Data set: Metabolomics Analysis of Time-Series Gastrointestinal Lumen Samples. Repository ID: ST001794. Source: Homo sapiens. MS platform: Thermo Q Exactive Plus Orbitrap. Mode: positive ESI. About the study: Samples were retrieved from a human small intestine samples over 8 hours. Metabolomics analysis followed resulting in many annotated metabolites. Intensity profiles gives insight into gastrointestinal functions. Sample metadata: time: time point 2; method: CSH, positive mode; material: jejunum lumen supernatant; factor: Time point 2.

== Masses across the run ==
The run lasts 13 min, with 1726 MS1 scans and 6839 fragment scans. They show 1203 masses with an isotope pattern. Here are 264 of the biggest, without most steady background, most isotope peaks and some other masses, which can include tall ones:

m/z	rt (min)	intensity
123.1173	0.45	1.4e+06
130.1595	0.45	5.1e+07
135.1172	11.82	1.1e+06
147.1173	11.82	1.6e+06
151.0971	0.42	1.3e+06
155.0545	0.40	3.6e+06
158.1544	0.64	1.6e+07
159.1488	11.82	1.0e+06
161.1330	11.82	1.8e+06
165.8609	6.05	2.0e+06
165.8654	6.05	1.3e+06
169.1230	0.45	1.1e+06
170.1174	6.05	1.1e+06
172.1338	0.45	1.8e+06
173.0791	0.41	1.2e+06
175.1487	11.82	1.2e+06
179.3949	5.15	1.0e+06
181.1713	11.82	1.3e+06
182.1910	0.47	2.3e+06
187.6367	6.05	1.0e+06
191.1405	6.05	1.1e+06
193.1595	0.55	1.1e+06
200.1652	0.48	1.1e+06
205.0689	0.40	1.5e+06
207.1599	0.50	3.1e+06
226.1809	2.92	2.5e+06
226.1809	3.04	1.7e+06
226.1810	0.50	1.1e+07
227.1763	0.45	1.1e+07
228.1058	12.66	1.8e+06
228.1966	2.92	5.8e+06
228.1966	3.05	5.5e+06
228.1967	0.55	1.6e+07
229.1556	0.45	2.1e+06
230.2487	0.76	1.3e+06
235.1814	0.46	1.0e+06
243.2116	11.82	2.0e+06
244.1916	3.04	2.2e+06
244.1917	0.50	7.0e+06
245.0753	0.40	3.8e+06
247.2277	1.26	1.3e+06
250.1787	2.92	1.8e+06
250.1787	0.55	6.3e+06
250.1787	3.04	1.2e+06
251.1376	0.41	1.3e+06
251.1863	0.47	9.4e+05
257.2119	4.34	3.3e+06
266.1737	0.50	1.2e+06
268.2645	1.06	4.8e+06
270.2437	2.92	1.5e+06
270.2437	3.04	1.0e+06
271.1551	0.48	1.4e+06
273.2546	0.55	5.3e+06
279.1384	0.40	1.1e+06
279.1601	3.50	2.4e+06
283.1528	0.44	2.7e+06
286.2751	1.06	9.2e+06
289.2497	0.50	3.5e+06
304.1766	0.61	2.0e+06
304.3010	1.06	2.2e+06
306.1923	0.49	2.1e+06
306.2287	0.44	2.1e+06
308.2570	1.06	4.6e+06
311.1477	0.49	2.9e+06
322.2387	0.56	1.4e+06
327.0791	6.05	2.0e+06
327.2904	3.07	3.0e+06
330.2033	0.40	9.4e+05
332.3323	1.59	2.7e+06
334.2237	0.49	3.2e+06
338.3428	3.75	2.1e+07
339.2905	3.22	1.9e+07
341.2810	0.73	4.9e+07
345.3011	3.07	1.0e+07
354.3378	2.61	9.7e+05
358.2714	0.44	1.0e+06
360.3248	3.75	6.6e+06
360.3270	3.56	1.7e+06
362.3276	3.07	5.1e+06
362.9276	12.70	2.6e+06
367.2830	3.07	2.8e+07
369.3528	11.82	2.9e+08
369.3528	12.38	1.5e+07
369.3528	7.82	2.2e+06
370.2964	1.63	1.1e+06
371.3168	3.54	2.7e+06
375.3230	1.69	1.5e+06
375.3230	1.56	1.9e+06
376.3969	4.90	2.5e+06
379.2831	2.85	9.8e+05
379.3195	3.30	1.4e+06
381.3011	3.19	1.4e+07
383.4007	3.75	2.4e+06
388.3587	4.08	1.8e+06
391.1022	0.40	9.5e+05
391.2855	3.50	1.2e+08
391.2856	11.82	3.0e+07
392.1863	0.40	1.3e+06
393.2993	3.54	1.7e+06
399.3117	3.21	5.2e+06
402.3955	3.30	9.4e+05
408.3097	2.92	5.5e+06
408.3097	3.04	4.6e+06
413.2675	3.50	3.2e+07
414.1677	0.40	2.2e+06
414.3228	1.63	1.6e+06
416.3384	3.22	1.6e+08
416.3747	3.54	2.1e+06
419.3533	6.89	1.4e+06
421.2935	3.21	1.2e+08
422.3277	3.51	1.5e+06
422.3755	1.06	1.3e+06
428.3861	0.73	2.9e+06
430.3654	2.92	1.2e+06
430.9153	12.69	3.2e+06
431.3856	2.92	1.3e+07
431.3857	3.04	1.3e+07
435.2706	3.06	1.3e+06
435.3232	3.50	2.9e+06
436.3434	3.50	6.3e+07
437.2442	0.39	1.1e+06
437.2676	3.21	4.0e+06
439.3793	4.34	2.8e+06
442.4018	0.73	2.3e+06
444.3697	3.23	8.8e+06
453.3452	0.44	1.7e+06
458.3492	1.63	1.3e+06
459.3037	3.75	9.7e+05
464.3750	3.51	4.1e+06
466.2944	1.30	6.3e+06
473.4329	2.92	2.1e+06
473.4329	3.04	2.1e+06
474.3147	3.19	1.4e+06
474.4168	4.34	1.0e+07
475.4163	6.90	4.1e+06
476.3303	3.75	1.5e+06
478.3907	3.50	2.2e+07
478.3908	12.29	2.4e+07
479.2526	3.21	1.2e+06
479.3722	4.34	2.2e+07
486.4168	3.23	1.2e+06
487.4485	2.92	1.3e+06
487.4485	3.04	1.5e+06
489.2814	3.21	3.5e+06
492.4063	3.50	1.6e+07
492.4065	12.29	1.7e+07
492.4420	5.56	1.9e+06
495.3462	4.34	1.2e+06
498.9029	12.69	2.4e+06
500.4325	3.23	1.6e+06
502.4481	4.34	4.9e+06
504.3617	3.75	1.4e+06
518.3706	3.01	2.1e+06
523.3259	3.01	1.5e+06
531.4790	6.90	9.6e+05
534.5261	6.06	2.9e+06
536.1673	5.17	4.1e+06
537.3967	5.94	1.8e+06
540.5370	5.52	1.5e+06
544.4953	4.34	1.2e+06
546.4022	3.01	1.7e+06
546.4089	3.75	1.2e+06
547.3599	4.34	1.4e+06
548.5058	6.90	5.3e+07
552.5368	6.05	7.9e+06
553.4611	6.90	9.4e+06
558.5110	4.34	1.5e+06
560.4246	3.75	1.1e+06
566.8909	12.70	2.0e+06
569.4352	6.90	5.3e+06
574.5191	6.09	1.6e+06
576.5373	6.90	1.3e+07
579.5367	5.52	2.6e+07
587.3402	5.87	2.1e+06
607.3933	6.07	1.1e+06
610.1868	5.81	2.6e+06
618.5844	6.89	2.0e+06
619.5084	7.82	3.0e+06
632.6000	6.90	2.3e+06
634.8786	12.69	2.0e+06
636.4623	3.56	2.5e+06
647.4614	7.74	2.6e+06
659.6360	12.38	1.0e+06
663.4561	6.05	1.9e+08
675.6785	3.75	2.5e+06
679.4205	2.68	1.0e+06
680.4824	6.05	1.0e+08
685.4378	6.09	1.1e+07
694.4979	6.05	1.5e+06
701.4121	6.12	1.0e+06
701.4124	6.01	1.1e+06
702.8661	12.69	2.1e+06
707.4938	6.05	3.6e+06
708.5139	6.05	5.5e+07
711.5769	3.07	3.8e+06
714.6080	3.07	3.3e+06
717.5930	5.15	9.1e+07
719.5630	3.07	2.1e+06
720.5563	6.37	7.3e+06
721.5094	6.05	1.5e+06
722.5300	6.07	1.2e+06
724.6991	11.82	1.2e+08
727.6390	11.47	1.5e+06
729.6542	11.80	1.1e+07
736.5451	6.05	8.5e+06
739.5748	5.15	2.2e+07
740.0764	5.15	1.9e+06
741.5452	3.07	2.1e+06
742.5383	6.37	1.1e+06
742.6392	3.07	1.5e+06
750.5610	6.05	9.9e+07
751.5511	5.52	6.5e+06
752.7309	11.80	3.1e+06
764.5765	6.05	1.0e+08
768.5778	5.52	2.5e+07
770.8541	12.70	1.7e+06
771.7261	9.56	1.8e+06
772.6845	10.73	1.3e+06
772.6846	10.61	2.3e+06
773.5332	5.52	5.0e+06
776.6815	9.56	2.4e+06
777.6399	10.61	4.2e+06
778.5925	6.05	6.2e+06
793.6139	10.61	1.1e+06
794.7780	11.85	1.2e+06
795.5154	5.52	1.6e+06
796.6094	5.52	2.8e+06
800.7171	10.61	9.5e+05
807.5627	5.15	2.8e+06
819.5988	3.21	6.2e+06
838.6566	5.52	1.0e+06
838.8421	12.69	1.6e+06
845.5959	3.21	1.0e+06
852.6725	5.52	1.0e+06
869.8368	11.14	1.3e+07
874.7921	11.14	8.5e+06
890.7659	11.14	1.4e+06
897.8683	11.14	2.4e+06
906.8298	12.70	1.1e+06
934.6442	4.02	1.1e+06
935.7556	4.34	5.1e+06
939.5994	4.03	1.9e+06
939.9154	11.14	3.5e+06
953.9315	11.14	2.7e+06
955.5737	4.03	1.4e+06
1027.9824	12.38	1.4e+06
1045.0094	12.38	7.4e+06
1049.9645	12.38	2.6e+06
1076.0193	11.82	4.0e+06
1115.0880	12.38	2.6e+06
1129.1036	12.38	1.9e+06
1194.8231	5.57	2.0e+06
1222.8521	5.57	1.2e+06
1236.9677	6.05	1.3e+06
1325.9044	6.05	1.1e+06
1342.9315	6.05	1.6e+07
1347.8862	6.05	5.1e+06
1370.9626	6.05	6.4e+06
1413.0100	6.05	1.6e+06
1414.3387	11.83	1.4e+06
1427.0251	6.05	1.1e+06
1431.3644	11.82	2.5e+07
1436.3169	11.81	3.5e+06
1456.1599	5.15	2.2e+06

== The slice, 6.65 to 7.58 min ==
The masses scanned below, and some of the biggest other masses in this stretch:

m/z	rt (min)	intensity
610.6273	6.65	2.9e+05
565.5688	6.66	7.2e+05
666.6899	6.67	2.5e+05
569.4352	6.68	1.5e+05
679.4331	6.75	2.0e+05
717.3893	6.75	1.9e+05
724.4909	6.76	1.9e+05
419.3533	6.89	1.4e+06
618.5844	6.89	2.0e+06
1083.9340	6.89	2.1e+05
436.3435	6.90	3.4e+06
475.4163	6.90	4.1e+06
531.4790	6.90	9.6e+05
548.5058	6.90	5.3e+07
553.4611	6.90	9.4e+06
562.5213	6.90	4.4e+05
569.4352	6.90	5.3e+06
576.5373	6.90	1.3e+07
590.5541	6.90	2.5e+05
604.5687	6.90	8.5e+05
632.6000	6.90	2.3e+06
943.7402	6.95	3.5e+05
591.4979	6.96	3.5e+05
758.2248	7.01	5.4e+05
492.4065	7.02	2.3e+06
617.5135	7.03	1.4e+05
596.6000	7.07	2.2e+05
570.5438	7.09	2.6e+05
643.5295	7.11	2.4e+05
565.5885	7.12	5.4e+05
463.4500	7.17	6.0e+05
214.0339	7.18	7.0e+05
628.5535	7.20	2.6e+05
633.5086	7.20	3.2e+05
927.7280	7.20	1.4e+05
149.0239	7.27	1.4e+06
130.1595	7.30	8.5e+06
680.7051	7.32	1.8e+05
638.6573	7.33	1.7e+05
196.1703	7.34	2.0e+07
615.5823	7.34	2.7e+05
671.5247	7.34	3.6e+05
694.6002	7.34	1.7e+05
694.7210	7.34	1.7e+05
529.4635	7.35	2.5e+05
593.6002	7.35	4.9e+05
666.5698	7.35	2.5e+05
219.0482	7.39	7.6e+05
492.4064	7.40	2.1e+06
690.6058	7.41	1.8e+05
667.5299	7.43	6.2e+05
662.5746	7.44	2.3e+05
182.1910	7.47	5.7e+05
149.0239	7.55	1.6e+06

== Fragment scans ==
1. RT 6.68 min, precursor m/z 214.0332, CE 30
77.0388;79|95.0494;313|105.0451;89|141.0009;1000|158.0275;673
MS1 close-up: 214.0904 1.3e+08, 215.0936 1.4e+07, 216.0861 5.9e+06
Unknown. The spectrum may be mixed.

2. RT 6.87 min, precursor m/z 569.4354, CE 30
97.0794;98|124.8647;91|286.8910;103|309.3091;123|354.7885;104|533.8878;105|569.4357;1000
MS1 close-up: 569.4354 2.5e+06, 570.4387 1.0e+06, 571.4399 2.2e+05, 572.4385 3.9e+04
Ion formula C35H62KO3+; adduct and structure open. This ion alone may not settle the call.

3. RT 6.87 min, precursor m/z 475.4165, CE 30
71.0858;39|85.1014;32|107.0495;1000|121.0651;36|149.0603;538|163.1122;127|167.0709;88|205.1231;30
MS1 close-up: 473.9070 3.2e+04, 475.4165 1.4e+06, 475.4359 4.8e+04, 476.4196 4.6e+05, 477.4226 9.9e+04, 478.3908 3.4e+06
[M+H]+ of C31H54O3; probably octadecyl 3-(3-tert-butyl-4-hydroxyphenyl)propanoate, CCCCCCCCCCCCCCCCCCOC(=O)CCc1ccc(O)c(C(C)(C)C)c1 or a near isomer. Class: Fatty Acyls.
Annotated peaks: m/z 107.0495 C7H7O+ | m/z 149.0603 C9H9O2+ | m/z 163.1122 C11H15O+ | m/z 167.0709 C9H11O3+

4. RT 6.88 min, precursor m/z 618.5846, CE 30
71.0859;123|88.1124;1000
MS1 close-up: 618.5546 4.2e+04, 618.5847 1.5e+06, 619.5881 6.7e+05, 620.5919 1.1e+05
Best ion formula, uncertain: C40H76NO3+. This scan alone may not settle the call.
Annotated peaks: m/z 71.0859 C5H11+ | m/z 88.1124 C5H14N+

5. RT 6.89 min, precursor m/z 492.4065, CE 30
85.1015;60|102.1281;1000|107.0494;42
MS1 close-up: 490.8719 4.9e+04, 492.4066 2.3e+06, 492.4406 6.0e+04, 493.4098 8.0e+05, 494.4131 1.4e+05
Best ion formula, uncertain: C30H54NO4+.
Annotated peaks: m/z 85.1015 C6H13+ | m/z 102.1281 C6H16N+ | m/z 107.0494 C7H7O+

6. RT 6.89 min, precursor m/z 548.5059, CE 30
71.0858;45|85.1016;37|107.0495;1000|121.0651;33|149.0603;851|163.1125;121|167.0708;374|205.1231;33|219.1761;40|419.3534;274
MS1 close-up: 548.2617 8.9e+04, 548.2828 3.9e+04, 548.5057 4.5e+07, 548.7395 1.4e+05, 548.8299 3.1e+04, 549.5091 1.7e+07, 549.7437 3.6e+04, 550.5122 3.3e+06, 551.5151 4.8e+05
Elutes with scan 2, and the two masses fit one molecule, C35H62O3, as [M+K]+ there and [M+NH4]+ here. So this ion is probably C35H66NO3+.
Annotated peaks: m/z 71.0858 C5H11+ | m/z 107.0495 C7H7O+ | m/z 149.0603 C9H9O2+ | m/z 163.1125 C11H15O+ | m/z 167.0708 C9H11O3+ | m/z 419.3534 C27H47O3+ (loss of C8H19N)

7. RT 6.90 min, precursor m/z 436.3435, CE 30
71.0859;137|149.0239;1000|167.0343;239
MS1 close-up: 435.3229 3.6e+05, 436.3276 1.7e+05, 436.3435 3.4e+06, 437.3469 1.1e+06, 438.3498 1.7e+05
Likely formula C26H42O4 ([M+NH4]+, ion C26H46NO4+). Class: Benzene and substituted derivatives.
Annotated peaks: m/z 71.0859 C5H11+ | m/z 149.0239 C8H5O3+ | m/z 167.0343 C8H7O4+
Candidates for C26H42O4 [M+NH4]+, with the chance of each: Dinonyl phthalate, CCCCCCCCCOC(=O)c1ccccc1C(=O)OCCCCCCCCC 0.11 | Octyl decyl phthalate, CCCCCCCCCCOC(=O)c1ccccc1C(=O)OCCCCCCCC 0.05 | 1-O-heptyl 2-O-undecyl benzene-1,2-dicarboxylate, CCCCCCCCCCCOC(=O)c1ccccc1C(=O)OCCCCCCC 0.04 | bis(2-ethylheptyl) benzene-1,2-dicarboxylate, CCCCCC(CC)COC(=O)c1ccccc1C(=O)OCC(CC)CCCCC 0.03 | none of these 0.77

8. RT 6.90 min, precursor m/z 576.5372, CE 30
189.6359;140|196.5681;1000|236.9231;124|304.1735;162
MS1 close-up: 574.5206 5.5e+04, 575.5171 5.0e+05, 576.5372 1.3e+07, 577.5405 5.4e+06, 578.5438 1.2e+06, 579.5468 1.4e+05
Likely inorganic or metal-containing ion. This scan alone may not settle the call.

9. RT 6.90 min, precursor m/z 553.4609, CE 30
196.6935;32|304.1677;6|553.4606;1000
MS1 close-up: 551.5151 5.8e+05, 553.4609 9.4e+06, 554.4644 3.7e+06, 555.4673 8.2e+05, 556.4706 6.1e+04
Appears at about the same time as scan 2, and together they fit one molecule, C35H62O3, as [M+K]+ there and [M+Na]+ here. So this ion is probably C35H62NaO3+.

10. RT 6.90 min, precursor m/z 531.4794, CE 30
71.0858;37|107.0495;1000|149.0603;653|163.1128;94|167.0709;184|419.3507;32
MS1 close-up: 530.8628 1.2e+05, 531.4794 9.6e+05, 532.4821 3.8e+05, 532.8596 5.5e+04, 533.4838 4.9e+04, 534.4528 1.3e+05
Elutes with scan 2, and the two masses fit one molecule, C35H62O3, as [M+K]+ there and [M+H]+ here. [M+H]+ of C35H62O3; probably Irganox 1076, CCCCCCCCCCCCCCCCCCOC(=O)CCc1cc(C(C)(C)C)c(O)c(C(C)(C)C)c1 or a near isomer. Class: Fatty Acyls.
Annotated peaks: m/z 107.0495 C7H7O+ | m/z 149.0603 C9H9O2+ | m/z 163.1128 C11H15O+ | m/z 167.0709 C9H11O3+

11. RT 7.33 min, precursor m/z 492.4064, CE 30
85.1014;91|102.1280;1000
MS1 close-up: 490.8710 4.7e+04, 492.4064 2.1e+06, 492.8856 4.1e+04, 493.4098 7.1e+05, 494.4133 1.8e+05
Best ion formula, uncertain: C30H54NO4+.
Annotated peaks: m/z 85.1014 C6H13+

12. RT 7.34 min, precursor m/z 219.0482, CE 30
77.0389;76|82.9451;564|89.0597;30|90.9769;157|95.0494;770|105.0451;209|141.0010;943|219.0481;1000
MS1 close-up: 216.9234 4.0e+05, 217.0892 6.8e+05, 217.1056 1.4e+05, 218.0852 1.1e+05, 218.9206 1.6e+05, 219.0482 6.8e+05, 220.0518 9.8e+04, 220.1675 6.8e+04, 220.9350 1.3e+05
[M+H]+ of C12H10O2S: Diphenylsulfone, O=S(=O)(c1ccccc1)c1ccccc1. Class: Benzene and substituted derivatives.
Annotated peaks: m/z 77.0389 C6H5+ phenyl | m/z 95.0494 C6H7O+ (loss of C6H4OS) | m/z 141.0010 C6H5O2S+ from *S(=O)(=O)c1ccccc1 | m/z 219.0481 C12H11O2S+ precursor
Candidates for C12H10O2S [M+H]+, with the chance of each: Diphenylsulfone, O=S(=O)(c1ccccc1)c1ccccc1 0.91 | none of these 0.09

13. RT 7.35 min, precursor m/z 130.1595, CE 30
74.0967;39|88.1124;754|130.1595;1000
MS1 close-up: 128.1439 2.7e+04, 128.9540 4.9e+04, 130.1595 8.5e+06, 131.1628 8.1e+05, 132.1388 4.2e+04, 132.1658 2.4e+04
Ion formula C8H20N+; adduct and structure open. Class: Organonitrogen compounds.
Annotated peaks: m/z 74.0967 C4H12N+ (loss of C4H8) | m/z 88.1124 C5H14N+ (loss of C3H6) | m/z 130.1595 C8H20N+ precursor

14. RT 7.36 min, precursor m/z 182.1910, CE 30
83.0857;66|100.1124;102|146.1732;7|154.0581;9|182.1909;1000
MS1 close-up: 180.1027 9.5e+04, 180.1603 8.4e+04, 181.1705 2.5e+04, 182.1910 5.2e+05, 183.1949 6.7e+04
Ion formula C12H24N+; adduct and structure open.
Annotated peaks: m/z 83.0857 C6H11+ (loss of C6H13N) | m/z 100.1124 C6H14N+ (loss of C6H10) | m/z 182.1909 C12H24N+ precursor

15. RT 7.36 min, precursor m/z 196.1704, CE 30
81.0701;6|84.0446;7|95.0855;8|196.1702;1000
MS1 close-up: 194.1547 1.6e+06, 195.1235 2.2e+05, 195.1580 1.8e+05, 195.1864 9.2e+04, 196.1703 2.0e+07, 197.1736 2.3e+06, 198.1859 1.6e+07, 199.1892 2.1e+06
Ion formula C12H22NO+; adduct and structure open.
Annotated peaks: m/z 81.0701 C6H9+ (loss of C6H13NO) | m/z 84.0446 C4H6NO+ (loss of C8H16) | m/z 95.0855 C7H11+ (loss of C5H11NO) | m/z 196.1702 C12H22NO+ precursor

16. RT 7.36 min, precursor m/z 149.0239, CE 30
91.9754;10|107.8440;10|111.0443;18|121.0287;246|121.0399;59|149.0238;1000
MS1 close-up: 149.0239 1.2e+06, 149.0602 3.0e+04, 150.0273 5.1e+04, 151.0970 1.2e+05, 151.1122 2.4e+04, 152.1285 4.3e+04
Ion formula C8H5O3+; adduct and structure open. May be an in-source fragment.
Annotated peaks: m/z 121.0287 C7H5O2+ (loss of CO) | m/z 149.0238 C8H5O3+ precursor

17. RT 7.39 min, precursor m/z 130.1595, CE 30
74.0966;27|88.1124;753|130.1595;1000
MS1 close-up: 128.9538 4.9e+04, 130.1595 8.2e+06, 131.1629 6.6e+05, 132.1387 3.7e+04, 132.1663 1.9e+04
Ion formula C8H20N+; adduct and structure open. Class: Organonitrogen compounds.
Annotated peaks: m/z 88.1124 C5H14N+ (loss of C3H6) | m/z 130.1595 C8H20N+ precursor

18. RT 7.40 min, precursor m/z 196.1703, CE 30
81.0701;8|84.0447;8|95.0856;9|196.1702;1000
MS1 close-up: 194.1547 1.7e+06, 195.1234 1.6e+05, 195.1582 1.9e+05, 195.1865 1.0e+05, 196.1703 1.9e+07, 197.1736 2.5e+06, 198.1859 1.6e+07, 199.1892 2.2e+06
Ion formula C12H22NO+; adduct and structure open.
Annotated peaks: m/z 81.0701 C6H9+ (loss of C6H13NO) | m/z 84.0447 C4H6NO+ (loss of C8H16) | m/z 95.0856 C7H11+ (loss of C5H11NO) | m/z 196.1702 C12H22NO+ precursor

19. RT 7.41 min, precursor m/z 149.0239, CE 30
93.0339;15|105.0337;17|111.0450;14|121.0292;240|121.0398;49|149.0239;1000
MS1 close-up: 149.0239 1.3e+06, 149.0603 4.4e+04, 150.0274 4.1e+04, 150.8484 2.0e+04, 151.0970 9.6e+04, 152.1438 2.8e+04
Ion formula C8H5O3+; adduct and structure open. May be an in-source fragment.
Annotated peaks: m/z 93.0339 C6H5O+ (loss of C2O2) | m/z 105.0337 C7H5O+ (loss of CO2) | m/z 121.0292 C7H5O2+ (loss of CO) | m/z 149.0239 C8H5O3+ precursor

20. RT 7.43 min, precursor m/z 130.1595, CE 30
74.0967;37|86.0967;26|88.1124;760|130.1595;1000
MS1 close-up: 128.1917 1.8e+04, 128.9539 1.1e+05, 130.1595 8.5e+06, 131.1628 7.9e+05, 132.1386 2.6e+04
Ion formula C8H20N+; adduct and structure open. Class: Organonitrogen compounds.
Annotated peaks: m/z 74.0967 C4H12N+ (loss of C4H8) | m/z 88.1124 C5H14N+ (loss of C3H6) | m/z 130.1595 C8H20N+ precursor

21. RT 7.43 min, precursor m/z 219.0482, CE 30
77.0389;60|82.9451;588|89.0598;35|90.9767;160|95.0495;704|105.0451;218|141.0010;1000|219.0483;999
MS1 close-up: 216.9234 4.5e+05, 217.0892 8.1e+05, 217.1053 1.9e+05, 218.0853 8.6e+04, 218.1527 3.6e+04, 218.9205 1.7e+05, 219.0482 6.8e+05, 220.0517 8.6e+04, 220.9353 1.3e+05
[M+H]+ of C12H10O2S: Diphenylsulfone, O=S(=O)(c1ccccc1)c1ccccc1. Class: Benzene and substituted derivatives.
Annotated peaks: m/z 77.0389 C6H5+ phenyl | m/z 95.0495 C6H7O+ (loss of C6H4OS) | m/z 141.0010 C6H5O2S+ from *S(=O)(=O)c1ccccc1 | m/z 219.0483 C12H11O2S+ precursor
Candidates for C12H10O2S [M+H]+, with the chance of each: Diphenylsulfone, O=S(=O)(c1ccccc1)c1ccccc1 0.91 | none of these 0.09

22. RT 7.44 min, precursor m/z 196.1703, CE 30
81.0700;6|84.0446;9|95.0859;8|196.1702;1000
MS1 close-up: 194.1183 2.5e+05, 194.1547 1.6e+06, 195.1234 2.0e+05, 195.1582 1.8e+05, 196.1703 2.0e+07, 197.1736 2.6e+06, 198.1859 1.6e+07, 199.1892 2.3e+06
Ion formula C12H22NO+; adduct and structure open.
Annotated peaks: m/z 81.0700 C6H9+ (loss of C6H13NO) | m/z 84.0446 C4H6NO+ (loss of C8H16) | m/z 95.0859 C7H11+ (loss of C5H11NO) | m/z 196.1702 C12H22NO+ precursor

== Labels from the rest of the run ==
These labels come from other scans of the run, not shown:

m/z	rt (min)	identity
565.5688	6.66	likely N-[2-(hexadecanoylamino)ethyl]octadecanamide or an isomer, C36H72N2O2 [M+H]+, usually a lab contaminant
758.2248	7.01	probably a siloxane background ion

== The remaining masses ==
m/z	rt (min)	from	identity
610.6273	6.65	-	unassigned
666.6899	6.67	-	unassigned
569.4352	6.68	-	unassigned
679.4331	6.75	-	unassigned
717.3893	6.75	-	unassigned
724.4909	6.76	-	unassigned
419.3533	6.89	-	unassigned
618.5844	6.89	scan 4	tentatively C40H76NO3+
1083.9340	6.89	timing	probably [2M+Na]+ of the molecule that gives 531.4790 (likely Irganox 1076 or an isomer), usually a lab contaminant
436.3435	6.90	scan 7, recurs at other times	probably C26H42O4 [M+NH4]+ (perhaps background, or a peak's tail)
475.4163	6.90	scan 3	likely octadecyl 3-(3-tert-butyl-4-hydroxyphenyl)propanoate or an isomer, C31H54O3 [M+H]+, usually a lab contaminant
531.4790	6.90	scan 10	likely Irganox 1076 or an isomer, C35H62O3 [M+H]+, usually a lab contaminant
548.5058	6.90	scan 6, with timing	probably [M+NH4]+ of the molecule that gives 531.4790 (likely Irganox 1076 or an isomer), usually a lab contaminant
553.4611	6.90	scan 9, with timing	probably [M+Na]+ of the molecule that gives 531.4790 (likely Irganox 1076 or an isomer), usually a lab contaminant
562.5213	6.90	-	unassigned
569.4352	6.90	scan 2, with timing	probably [M+K]+ of the molecule that gives 531.4790 (likely Irganox 1076 or an isomer), usually a lab contaminant
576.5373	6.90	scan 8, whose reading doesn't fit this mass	unassigned
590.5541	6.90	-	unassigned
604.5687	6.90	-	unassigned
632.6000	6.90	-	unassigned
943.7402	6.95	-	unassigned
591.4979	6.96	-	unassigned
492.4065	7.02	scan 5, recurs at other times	tentatively C30H54NO4+ (perhaps background, or a peak's tail)
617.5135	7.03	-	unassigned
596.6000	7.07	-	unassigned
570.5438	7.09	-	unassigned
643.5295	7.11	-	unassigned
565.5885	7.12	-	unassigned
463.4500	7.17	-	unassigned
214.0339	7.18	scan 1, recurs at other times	unassigned (perhaps background, or a peak's tail)
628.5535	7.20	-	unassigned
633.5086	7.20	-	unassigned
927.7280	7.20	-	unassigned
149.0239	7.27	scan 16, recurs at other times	C8H5O3+ (perhaps background, or a peak's tail)
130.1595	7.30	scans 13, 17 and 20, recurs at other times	C8H20N+ (perhaps background, or a peak's tail)
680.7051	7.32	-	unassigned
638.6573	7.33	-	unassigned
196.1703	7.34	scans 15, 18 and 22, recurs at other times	C12H22NO+ (perhaps background, or a peak's tail)
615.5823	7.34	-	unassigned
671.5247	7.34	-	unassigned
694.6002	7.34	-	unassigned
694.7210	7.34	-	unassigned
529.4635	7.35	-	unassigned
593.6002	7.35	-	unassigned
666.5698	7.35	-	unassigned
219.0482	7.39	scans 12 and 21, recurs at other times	Diphenylsulfone, C12H10O2S [M+H]+, usually a lab contaminant (perhaps background, or a peak's tail)
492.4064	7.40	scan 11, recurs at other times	tentatively C30H54NO4+ (perhaps background, or a peak's tail)
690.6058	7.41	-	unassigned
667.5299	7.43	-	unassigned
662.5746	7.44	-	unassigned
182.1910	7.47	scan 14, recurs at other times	C12H24N+ (perhaps background, or a peak's tail)
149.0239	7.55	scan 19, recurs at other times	C8H5O3+ (perhaps background, or a peak's tail)

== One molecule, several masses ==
- At 6.90 min, 5 masses probably come from one molecule, likely Irganox 1076 or an isomer (C35H62O3), usually a lab contaminant: 531.4790 [M+H]+, 553.4611 [M+Na]+, 548.5058 [M+NH4]+, 569.4352 [M+K]+ and 1083.9340 [2M+Na]+.